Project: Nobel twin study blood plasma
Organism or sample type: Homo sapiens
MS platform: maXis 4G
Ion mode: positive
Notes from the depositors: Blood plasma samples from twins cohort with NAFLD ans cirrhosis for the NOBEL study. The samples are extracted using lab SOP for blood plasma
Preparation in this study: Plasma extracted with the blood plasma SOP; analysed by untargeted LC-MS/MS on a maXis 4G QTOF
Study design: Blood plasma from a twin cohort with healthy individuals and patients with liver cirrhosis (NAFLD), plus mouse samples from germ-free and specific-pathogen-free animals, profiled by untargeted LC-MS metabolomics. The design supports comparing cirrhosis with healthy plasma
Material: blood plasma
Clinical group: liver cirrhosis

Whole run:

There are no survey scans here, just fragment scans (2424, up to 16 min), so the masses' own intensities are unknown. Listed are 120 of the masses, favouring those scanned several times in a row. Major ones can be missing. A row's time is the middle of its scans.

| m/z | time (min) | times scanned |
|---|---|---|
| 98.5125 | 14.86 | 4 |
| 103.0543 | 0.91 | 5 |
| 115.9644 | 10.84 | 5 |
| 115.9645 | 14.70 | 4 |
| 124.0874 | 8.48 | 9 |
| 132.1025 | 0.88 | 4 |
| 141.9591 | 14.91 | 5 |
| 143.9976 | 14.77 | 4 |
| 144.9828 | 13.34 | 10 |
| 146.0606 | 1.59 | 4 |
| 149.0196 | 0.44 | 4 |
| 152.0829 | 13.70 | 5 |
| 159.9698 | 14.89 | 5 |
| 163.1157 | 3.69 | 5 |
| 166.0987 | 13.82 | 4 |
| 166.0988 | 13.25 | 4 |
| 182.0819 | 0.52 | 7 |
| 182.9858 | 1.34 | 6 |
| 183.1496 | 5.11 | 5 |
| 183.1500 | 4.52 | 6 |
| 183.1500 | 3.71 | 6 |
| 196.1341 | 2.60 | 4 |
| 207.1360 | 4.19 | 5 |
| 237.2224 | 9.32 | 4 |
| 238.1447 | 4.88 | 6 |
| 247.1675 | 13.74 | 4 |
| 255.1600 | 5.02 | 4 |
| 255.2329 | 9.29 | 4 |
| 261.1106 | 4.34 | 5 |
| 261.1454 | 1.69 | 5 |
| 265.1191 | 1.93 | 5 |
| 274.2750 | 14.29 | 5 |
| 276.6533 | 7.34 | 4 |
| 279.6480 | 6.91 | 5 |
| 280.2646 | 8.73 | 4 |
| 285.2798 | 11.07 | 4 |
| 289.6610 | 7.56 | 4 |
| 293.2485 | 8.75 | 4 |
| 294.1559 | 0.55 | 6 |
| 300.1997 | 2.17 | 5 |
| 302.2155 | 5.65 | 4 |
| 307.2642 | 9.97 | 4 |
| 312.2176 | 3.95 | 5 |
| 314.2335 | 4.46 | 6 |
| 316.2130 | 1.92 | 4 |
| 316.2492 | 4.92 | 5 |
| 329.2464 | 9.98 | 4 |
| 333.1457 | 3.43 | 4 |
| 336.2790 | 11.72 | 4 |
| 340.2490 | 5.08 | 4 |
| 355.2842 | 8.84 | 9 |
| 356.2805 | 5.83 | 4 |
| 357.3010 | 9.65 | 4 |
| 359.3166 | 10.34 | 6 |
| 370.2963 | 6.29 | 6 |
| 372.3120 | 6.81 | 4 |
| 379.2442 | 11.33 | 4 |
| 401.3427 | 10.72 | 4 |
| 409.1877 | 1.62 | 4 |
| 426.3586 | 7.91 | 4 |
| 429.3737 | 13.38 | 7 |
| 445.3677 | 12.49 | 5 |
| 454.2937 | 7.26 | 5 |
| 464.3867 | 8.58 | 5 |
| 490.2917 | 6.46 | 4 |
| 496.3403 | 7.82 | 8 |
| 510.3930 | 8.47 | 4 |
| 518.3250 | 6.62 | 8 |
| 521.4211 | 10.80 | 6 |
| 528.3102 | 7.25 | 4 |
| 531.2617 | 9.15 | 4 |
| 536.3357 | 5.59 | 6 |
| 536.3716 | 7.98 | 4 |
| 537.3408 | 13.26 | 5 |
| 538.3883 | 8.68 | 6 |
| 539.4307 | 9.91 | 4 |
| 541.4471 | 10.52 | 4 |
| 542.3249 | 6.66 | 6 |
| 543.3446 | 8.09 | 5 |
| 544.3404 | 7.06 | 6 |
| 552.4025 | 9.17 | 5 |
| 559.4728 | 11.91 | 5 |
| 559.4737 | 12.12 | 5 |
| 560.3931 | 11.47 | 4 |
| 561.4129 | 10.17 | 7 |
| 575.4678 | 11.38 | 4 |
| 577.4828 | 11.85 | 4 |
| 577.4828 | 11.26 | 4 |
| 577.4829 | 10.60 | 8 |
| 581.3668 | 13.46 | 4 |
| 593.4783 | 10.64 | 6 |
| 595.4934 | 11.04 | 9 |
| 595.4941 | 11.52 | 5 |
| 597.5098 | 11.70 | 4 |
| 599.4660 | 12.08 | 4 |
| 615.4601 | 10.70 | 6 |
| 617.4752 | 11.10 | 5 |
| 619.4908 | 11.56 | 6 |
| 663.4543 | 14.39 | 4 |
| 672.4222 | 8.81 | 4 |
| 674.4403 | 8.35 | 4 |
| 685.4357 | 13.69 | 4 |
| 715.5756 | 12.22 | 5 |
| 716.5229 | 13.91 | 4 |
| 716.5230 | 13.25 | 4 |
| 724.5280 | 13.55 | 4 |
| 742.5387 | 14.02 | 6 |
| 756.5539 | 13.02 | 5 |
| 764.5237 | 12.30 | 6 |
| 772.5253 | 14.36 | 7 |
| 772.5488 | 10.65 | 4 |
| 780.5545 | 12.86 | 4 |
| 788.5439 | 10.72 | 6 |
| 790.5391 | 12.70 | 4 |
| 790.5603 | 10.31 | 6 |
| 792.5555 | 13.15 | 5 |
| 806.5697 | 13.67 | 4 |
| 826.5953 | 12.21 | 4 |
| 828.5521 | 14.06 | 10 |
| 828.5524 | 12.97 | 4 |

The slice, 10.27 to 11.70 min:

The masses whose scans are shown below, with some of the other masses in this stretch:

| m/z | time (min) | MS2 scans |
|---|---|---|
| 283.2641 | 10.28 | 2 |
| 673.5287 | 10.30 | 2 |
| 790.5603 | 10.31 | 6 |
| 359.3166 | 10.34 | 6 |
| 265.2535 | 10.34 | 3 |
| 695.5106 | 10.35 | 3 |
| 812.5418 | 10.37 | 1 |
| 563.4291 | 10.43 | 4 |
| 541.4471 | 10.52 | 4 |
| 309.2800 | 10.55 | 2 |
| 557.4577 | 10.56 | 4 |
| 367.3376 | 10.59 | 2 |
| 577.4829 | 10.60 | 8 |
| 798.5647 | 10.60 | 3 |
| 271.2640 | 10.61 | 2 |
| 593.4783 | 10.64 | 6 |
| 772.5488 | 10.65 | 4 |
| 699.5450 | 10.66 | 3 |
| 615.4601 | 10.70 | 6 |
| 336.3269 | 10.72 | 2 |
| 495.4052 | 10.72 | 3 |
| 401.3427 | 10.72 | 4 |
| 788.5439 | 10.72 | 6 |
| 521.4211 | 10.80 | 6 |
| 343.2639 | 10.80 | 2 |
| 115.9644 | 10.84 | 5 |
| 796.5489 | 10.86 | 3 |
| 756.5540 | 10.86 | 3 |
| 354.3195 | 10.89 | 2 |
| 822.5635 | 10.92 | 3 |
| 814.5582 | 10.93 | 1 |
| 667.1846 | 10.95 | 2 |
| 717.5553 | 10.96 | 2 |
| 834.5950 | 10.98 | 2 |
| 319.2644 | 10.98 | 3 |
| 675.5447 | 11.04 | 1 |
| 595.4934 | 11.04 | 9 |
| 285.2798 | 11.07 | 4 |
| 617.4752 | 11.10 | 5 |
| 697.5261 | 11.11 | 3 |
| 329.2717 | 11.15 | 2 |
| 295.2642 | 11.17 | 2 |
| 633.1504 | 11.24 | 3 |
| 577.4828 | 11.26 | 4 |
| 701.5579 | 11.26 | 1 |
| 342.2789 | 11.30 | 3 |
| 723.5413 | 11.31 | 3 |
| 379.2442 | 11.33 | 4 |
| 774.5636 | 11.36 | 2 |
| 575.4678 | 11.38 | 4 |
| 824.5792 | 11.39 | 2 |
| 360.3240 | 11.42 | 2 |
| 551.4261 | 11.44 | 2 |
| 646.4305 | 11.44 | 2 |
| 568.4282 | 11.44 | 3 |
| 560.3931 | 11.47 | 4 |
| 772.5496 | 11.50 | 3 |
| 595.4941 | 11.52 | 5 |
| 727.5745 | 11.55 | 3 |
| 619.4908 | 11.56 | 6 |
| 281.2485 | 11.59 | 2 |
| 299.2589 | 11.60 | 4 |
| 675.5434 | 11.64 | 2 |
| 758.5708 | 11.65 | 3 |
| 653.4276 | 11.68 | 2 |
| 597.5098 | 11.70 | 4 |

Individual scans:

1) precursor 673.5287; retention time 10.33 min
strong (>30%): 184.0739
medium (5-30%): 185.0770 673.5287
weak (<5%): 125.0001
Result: Likely formula C37H73N2O6P ([M+H]+, ion C37H74N2O6P+).
Annotated peaks: 125.0001: C2H6O4P+; 184.0739: C5H15NO4P+; 673.5287: C37H74N2O6P+ (precursor)

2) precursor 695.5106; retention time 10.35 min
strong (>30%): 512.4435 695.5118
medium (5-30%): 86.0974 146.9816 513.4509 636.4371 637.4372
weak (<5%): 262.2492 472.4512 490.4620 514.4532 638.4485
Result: Appears at about the same time as scan 1, and the two masses fit one molecule, C37H73N2O6P, as [M+H]+ there and [M+Na]+ here. The ion is then C37H73N2NaO6P+.
Annotated peaks: 86.0974: C5H12N+; 146.9816: C2H5NaO4P+; 512.4435: C32H59NNaO2+; 636.4371: C34H64NNaO6P+ loss of C3H9N; 695.5118: C37H73N2NaO6P+ (precursor)

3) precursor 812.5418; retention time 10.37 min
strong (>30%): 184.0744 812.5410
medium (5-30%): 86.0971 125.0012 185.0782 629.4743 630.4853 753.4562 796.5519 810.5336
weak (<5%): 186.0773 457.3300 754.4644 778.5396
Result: Ion formula C42H80NNaO10P+; adduct and structure open. Another ion of the same compound would help confirm this.
Annotated peaks: 86.0971: C5H12N+; 125.0012: C2H6O4P+; 754.4644: C38H70NNaO10P+ loss of C4H10

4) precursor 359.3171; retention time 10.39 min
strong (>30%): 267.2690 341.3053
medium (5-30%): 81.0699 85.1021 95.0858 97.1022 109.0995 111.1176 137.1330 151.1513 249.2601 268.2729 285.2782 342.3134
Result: Level 3: C21H42O4 | [M+H]+ | MG 18:0 or isomer.
Annotated peaks: 81.0699: C6H9+; 85.1021: C6H13+; 95.0858: C7H11+; 97.1022: C7H13+; 111.1176: C8H15+; 137.1330: C10H17+; 267.2690: C18H35O+ loss of C3H8O3; 285.2782: C18H37O2+ loss of C3H6O2; 341.3053: C21H41O3+ loss of H2O

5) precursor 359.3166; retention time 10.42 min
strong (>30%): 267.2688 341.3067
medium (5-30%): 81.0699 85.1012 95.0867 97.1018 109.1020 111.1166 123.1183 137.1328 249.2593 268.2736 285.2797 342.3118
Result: Level 3: C21H42O4 | [M+H]+ | MG 18:0 or isomer.
Annotated peaks: 81.0699: C6H9+; 85.1012: C6H13+; 95.0867: C7H11+; 97.1018: C7H13+; 109.1020: C8H13+; 111.1166: C8H15+; 137.1328: C10H17+; 249.2593: C18H33+; 267.2688: C18H35O+ loss of C3H8O3; 285.2797: C18H37O2+ loss of C3H6O2; 341.3067: C21H41O3+ loss of H2O

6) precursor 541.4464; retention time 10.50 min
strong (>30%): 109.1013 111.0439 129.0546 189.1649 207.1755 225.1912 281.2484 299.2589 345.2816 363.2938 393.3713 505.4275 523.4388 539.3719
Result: Tentative composition C32H61O6+.
Annotated peaks: 109.1013: C8H13+; 111.0439: C6H7O2+; 129.0546: C6H9O3+; 189.1649: C14H21+; 207.1755: C14H23O+; 281.2484: C18H33O2+; 299.2589: C18H35O3+; 505.4275: C32H57O4+ loss of 2 H2O; 523.4388: C32H59O5+ loss of H2O

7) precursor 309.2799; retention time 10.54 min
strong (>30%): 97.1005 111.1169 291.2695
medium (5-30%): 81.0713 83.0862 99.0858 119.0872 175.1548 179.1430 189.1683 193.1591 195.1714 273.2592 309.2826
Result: Ion formula C20H37O2+; adduct and structure open.
Annotated peaks: 83.0862: C6H11+; 97.1005: C7H13+; 111.1169: C8H15+; 179.1430: C12H19O+; 193.1591: C13H21O+; 273.2592: C20H33+ loss of 2 H2O; 291.2695: C20H35O+ loss of H2O; 309.2826: C20H37O2+ (precursor)

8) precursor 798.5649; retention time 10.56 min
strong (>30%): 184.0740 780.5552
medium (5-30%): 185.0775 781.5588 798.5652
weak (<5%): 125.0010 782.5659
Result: [M+H]+ of PC 36:4;O, C44H80NO9P.
Annotated peaks: 184.0740: C5H15NO4P+; 780.5552: C44H79NO8P+ loss of H2O; 798.5652: C44H81NO9P+ (precursor)

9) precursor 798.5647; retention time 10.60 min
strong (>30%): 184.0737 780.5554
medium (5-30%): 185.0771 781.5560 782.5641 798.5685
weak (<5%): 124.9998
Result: [M+H]+ of PC 36:4;O, C44H80NO9P.
Annotated peaks: 184.0737: C5H15NO4P+; 780.5554: C44H79NO8P+ loss of H2O

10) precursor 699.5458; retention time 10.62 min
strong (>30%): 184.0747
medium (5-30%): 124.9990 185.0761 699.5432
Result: SM 34:3;O2, C39H75N2O6P, [M+H]+; sphingomyelin by its class-specific fragments. Only the total of carbons and double bonds is known.
Annotated peaks: 124.9990: C4HN2O3+; 184.0747: C5H15NO4P+; 699.5432: C39H76N2O6P+ (precursor)

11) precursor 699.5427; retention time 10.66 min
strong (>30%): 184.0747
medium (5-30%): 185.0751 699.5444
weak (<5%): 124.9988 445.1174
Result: Lipid: SM 34:3;O2 (C39H75N2O6P, [M+H]+).
Annotated peaks: 184.0747: C5H15NO4P+; 699.5444: C39H76N2O6P+ (precursor)

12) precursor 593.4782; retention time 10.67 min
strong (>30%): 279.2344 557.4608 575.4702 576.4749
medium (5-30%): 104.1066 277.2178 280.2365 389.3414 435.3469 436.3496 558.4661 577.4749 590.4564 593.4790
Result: Ion formula C36H65O6+; adduct and structure open.
Annotated peaks: 277.2178: C18H29O2+; 389.3414: C26H45O2+; 435.3469: C27H47O4+; 557.4608: C36H61O4+ loss of 2 H2O; 575.4702: C36H63O5+ loss of H2O; 593.4790: C36H65O6+ (precursor)

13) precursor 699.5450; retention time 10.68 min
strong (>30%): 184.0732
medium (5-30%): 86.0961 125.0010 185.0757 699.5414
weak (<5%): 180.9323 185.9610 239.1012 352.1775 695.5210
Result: SM 34:3;O2, C39H75N2O6P, [M+H]+; sphingomyelin by its class-specific fragments.
Annotated peaks: 86.0961: C5H12N+; 125.0010: C2H6O4P+; 184.0732: C5H15NO4P+; 699.5414: C39H76N2O6P+ (precursor)

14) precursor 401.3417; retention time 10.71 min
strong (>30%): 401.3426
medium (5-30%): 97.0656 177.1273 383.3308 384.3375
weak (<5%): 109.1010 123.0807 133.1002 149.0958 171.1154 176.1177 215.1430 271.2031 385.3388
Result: Ion formula C27H45O2+; adduct and structure open. Class: Steroids and steroid derivatives.
Annotated peaks: 97.0656: C6H9O+; 109.1010: C8H13+; 123.0807: C8H11O+; 149.0958: C10H13O+; 177.1273: C12H17O+; 215.1430: C15H19O+; 383.3308: C27H43O+ loss of H2O; 384.3375: C27H44O+•; 401.3426: C27H45O2+ (precursor)

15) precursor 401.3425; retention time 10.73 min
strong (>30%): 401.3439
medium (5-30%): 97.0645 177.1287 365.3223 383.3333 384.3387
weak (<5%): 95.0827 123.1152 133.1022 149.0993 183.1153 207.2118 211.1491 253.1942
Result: Ion formula C27H45O2+; adduct and structure open. Class: Steroids and steroid derivatives.
Annotated peaks: 97.0645: C6H9O+; 133.1022: C10H13+; 177.1287: C12H17O+; 207.2118: C15H27+; 211.1491: C16H19+; 365.3223: C27H41+ loss of 2 H2O; 383.3333: C27H43O+ loss of H2O; 401.3439: C27H45O2+ (precursor)
Ranked candidates for C27H44O2 [M+H]+: 7-alpha-hydroxy-4-cholesten-3-one, CC(C)CCCC(C)C1CCC2C3C(O)CC4=CC(=O)CCC4(C)C3CCC12C 26%; alfacalcidol, C=C1C(=CC=C2CCCC3(C)C2CCC3C(C)CCCC(C)C)CC(O)CC1O 15%; cholesta-5,7-dien-3beta,25-diol, CC(CCCC(C)(C)O)C1CCC2C3=CC=C4CC(O)CCC4(C)C3CCC21C 6%; 7alpha-Hydroxy-4-cholesten-3-one, CC(C)CCCC(C)C1CCC2C3C(O)C=C4CC(=O)CCC4(C)C3CCC12C 4%; something else 49%

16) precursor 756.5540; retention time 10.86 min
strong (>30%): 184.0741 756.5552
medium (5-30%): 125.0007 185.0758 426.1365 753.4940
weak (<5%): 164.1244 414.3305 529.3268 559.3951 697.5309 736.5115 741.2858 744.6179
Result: PC 34:3, C42H78NO8P, [M+H]+; phosphatidylcholine by its class-specific fragments.
Annotated peaks: 125.0007: C2H6O4P+; 184.0741: C5H15NO4P+; 756.5552: C42H79NO8P+ (precursor)

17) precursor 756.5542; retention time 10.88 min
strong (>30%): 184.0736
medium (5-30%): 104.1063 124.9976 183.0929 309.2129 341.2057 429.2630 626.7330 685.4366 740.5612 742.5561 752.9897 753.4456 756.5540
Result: PC 34:3, C42H78NO8P, [M+H]+; phosphatidylcholine by its class-specific fragments. Sum composition; the individual chains are not resolved.
Annotated peaks: 104.1063: C5H14NO+; 184.0736: C5H15NO4P+; 429.2630: C19H42O8P+; 756.5540: C42H79NO8P+ (precursor)

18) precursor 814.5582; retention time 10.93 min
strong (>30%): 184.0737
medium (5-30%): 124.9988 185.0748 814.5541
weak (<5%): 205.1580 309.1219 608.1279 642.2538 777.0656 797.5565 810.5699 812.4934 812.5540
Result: Probably PC 36:4;O2, C44H80NO10P, as [M+H]+.
Annotated peaks: 184.0737: C5H15NO4P+; 814.5541: C44H81NO10P+ (precursor)

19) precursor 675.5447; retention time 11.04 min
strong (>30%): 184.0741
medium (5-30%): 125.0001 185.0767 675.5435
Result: Level 3: SM 32:1;O2 | C37H75N2O6P | [M+H]+.
Annotated peaks: 125.0001: C2H6O4P+; 184.0741: C5H15NO4P+; 675.5435: C37H76N2O6P+ (precursor)

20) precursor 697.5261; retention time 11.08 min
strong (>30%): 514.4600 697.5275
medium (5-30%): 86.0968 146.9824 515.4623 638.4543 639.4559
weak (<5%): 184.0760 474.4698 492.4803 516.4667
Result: Comes out with scan 19, and together they fit one molecule, C37H75N2O6P, as [M+H]+ there and [M+Na]+ here. [M+Na]+ of SM 32:1;O2, C37H75N2O6P.
Annotated peaks: 86.0968: C5H12N+; 146.9824: C2H5NaO4P+; 184.0760: C12H10NO+; 474.4698: C32H60NO+; 492.4803: C32H62NO2+; 514.4600: C32H61NNaO2+; 638.4543: C34H66NNaO6P+ loss of C3H9N; 697.5275: C37H75N2NaO6P+ (precursor)

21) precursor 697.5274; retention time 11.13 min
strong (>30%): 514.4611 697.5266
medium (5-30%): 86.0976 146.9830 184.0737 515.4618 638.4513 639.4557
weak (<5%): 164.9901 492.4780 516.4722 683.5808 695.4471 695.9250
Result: Appears at about the same time as scan 19, and the two masses fit one molecule, C37H75N2O6P, as [M+H]+ there and [M+Na]+ here. The ion is then C37H75N2NaO6P+.
Annotated peaks: 86.0976: C5H12N+; 146.9830: C2H5NaO4P+; 638.4513: C34H66NNaO6P+ loss of C3H9N; 697.5266: C37H75N2NaO6P+ (precursor)

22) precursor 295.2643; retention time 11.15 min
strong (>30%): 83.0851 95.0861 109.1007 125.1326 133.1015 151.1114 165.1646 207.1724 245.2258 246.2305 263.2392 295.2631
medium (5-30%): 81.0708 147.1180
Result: Ion formula C19H35O2+; adduct and structure open.
Annotated peaks: 81.0708: C6H9+; 83.0851: C6H11+; 95.0861: C7H11+; 109.1007: C8H13+; 125.1326: C9H17+; 133.1015: C10H13+; 147.1180: C11H15+; 151.1114: C10H15O+; 165.1646: C12H21+; 245.2258: C18H29+; 263.2392: C18H31O+ loss of CH4O; 295.2631: C19H35O2+ (precursor)

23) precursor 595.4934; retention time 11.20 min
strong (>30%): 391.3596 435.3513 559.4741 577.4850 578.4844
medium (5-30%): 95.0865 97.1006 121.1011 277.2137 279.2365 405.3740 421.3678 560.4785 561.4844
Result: Ion formula C36H67O6+; adduct and structure open.
Annotated peaks: 95.0865: C7H11+; 97.1006: C7H13+; 121.1011: C9H13+; 391.3596: C26H47O2+; 405.3740: C27H49O2+; 421.3678: C27H49O3+; 559.4741: C36H63O4+ loss of 2 H2O; 577.4850: C36H65O5+ loss of H2O

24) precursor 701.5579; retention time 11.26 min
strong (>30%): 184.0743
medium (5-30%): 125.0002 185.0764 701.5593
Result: Likely formula C39H77N2O6P ([M+H]+, ion C39H78N2O6P+). Class: Sphingolipids.
Annotated peaks: 125.0002: C2H6O4P+; 184.0743: C5H15NO4P+; 701.5593: C39H78N2O6P+ (precursor)

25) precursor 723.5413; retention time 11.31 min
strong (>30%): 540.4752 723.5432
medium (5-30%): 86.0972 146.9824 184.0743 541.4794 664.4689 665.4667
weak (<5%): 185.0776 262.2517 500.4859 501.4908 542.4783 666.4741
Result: Comes out with scan 24, and together they fit one molecule, C39H77N2O6P, as [M+H]+ there and [M+Na]+ here. So this ion is probably C39H77N2NaO6P+.
Annotated peaks: 86.0972: C5H12N+; 146.9824: C2H5NaO4P+; 500.4859: C34H62NO+; 540.4752: C34H63NNaO2+; 664.4689: C36H68NNaO6P+ loss of C3H9N; 665.4667: C35H67N2NaO6P+ loss of C4H10; 723.5432: C39H77N2NaO6P+ (precursor)

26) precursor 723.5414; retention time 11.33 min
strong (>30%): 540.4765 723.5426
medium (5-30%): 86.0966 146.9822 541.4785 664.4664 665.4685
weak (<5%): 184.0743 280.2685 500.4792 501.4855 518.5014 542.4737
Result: Elutes with scan 24, and the two masses fit one molecule, C39H77N2O6P, as [M+H]+ there and [M+Na]+ here. That would make the ion C39H77N2NaO6P+.
Annotated peaks: 86.0966: C5H12N+; 146.9822: C2H5NaO4P+; 500.4792: C32H63NNaO+; 664.4664: C36H68NNaO6P+ loss of C3H9N; 665.4685: C35H67N2NaO6P+ loss of C4H10

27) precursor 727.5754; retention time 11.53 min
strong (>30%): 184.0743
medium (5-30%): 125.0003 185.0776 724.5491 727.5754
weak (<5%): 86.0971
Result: sphingomyelin; SM 36:3;O2; C41H79N2O6P; [M+H]+.
Annotated peaks: 125.0003: C2H6O4P+; 184.0743: C5H15NO4P+; 727.5754: C41H80N2O6P+ (precursor)

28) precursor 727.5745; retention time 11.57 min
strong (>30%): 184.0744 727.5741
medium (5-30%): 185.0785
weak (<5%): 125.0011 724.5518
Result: SM 36:3;O2, C41H79N2O6P, [M+H]+; sphingomyelin by its class-specific fragments.
Annotated peaks: 184.0744: C5H15NO4P+; 727.5741: C41H80N2O6P+ (precursor)

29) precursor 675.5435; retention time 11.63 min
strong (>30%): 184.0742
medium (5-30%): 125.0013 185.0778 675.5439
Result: Fragments are those of a sphingomyelin. Mass fits SM 32:1;O2, C37H75N2O6P, as [M+H]+. Sum composition; the individual chains are not resolved.
Annotated peaks: 184.0742: C5H15NO4P+; 675.5439: C37H76N2O6P+ (precursor)

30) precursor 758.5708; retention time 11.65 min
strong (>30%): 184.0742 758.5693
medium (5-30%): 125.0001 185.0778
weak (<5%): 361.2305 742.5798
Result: phosphatidylcholine; PC 34:2; C42H80NO8P; [M+H]+.
Annotated peaks: 125.0001: C2H6O4P+; 184.0742: C5H15NO4P+; 758.5693: C42H81NO8P+ (precursor)

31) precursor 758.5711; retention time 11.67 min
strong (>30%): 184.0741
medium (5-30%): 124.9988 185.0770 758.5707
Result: Level 3: PC 34:2 | C42H80NO8P | [M+H]+.
Annotated peaks: 184.0741: C5H15NO4P+; 758.5707: C42H81NO8P+ (precursor)

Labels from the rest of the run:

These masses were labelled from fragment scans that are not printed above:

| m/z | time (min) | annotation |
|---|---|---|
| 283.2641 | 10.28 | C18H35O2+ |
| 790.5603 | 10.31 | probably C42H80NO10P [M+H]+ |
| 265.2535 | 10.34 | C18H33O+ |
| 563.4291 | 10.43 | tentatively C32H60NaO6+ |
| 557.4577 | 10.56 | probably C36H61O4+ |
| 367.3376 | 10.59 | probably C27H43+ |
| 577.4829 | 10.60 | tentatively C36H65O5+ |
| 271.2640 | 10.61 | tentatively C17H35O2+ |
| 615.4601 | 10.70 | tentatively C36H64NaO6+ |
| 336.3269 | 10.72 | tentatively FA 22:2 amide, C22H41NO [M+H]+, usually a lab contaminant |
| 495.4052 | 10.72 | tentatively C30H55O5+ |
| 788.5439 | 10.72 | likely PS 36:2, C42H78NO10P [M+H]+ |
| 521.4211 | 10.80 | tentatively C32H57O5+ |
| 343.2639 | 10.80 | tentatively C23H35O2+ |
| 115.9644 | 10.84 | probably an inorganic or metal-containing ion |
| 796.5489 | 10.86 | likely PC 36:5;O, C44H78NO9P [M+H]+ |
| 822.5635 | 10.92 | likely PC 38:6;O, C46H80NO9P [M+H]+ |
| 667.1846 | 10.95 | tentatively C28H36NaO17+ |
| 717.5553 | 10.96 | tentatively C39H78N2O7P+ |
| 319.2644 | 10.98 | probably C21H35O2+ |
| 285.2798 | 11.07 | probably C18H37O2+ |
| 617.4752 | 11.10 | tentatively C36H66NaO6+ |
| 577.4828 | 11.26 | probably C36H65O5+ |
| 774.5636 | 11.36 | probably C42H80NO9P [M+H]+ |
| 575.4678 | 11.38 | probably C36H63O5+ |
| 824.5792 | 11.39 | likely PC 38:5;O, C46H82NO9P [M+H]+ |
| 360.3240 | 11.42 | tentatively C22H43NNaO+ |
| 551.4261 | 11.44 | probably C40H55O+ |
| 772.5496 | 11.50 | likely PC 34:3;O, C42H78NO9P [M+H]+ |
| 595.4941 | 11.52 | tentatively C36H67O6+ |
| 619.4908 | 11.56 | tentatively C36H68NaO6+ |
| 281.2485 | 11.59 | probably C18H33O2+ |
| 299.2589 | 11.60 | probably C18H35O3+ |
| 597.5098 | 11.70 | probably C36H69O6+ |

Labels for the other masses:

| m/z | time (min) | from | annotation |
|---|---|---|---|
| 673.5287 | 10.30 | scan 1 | probably C37H73N2O6P [M+H]+ |
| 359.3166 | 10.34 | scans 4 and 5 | tentatively MG 18:0 or an isomer, C21H42O4 [M+H]+ |
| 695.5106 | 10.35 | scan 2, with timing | probably [M+Na]+ of the molecule that gives 673.5287 (C37H73N2O6P) |
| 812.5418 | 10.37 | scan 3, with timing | probably [M+Na]+ of the molecule that gives 790.5603 (C42H80NO10P) |
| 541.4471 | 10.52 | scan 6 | tentatively C32H61O6+ |
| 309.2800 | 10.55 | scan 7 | C20H37O2+ |
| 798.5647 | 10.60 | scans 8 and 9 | PC 36:4;O, C44H80NO9P [M+H]+ |
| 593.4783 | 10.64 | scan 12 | C36H65O6+ |
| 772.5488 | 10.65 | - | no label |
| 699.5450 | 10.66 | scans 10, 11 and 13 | SM 34:3;O2, C39H75N2O6P [M+H]+ |
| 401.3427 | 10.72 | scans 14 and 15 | C27H45O2+ |
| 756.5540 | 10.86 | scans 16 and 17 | PC 34:3, C42H78NO8P [M+H]+ |
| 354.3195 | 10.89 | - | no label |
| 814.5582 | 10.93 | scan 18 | likely PC 36:4;O2, C44H80NO10P [M+H]+ |
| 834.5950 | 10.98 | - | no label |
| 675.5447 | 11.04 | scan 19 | SM 32:1;O2, C37H75N2O6P [M+H]+ |
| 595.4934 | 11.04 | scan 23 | C36H67O6+ |
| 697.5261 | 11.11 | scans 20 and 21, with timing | probably [M+Na]+ of the molecule that gives 675.5447 (SM 32:1;O2) |
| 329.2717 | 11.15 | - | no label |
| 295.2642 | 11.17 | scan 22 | C19H35O2+ |
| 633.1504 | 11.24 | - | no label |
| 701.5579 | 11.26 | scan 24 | probably C39H77N2O6P [M+H]+ |
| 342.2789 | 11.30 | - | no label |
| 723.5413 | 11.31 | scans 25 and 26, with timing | probably [M+Na]+ of the molecule that gives 701.5579 (C39H77N2O6P) |
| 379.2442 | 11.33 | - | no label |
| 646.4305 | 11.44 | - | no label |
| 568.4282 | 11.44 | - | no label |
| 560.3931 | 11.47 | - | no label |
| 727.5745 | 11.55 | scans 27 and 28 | SM 36:3;O2, C41H79N2O6P [M+H]+ |
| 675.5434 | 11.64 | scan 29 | SM 32:1;O2, C37H75N2O6P [M+H]+ |
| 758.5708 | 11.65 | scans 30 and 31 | PC 34:2, C42H80NO8P [M+H]+ |
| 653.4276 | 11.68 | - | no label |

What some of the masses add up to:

- At 10.30 min, 2 masses probably come from one molecule, C37H73N2O6P: 673.5287 [M+H]+ and 695.5106 [M+Na]+.
- At 10.31 min, 2 masses probably come from one molecule, C42H80NO10P: 790.5603 [M+H]+ and 812.5418 [M+Na]+.
- At 11.04 min, 2 masses probably come from one molecule, SM 32:1;O2 (C37H75N2O6P): 675.5447 [M+H]+ and 697.5261 [M+Na]+.
- At 11.26 min, 2 masses probably come from one molecule, C39H77N2O6P: 701.5579 [M+H]+ and 723.5413 [M+Na]+.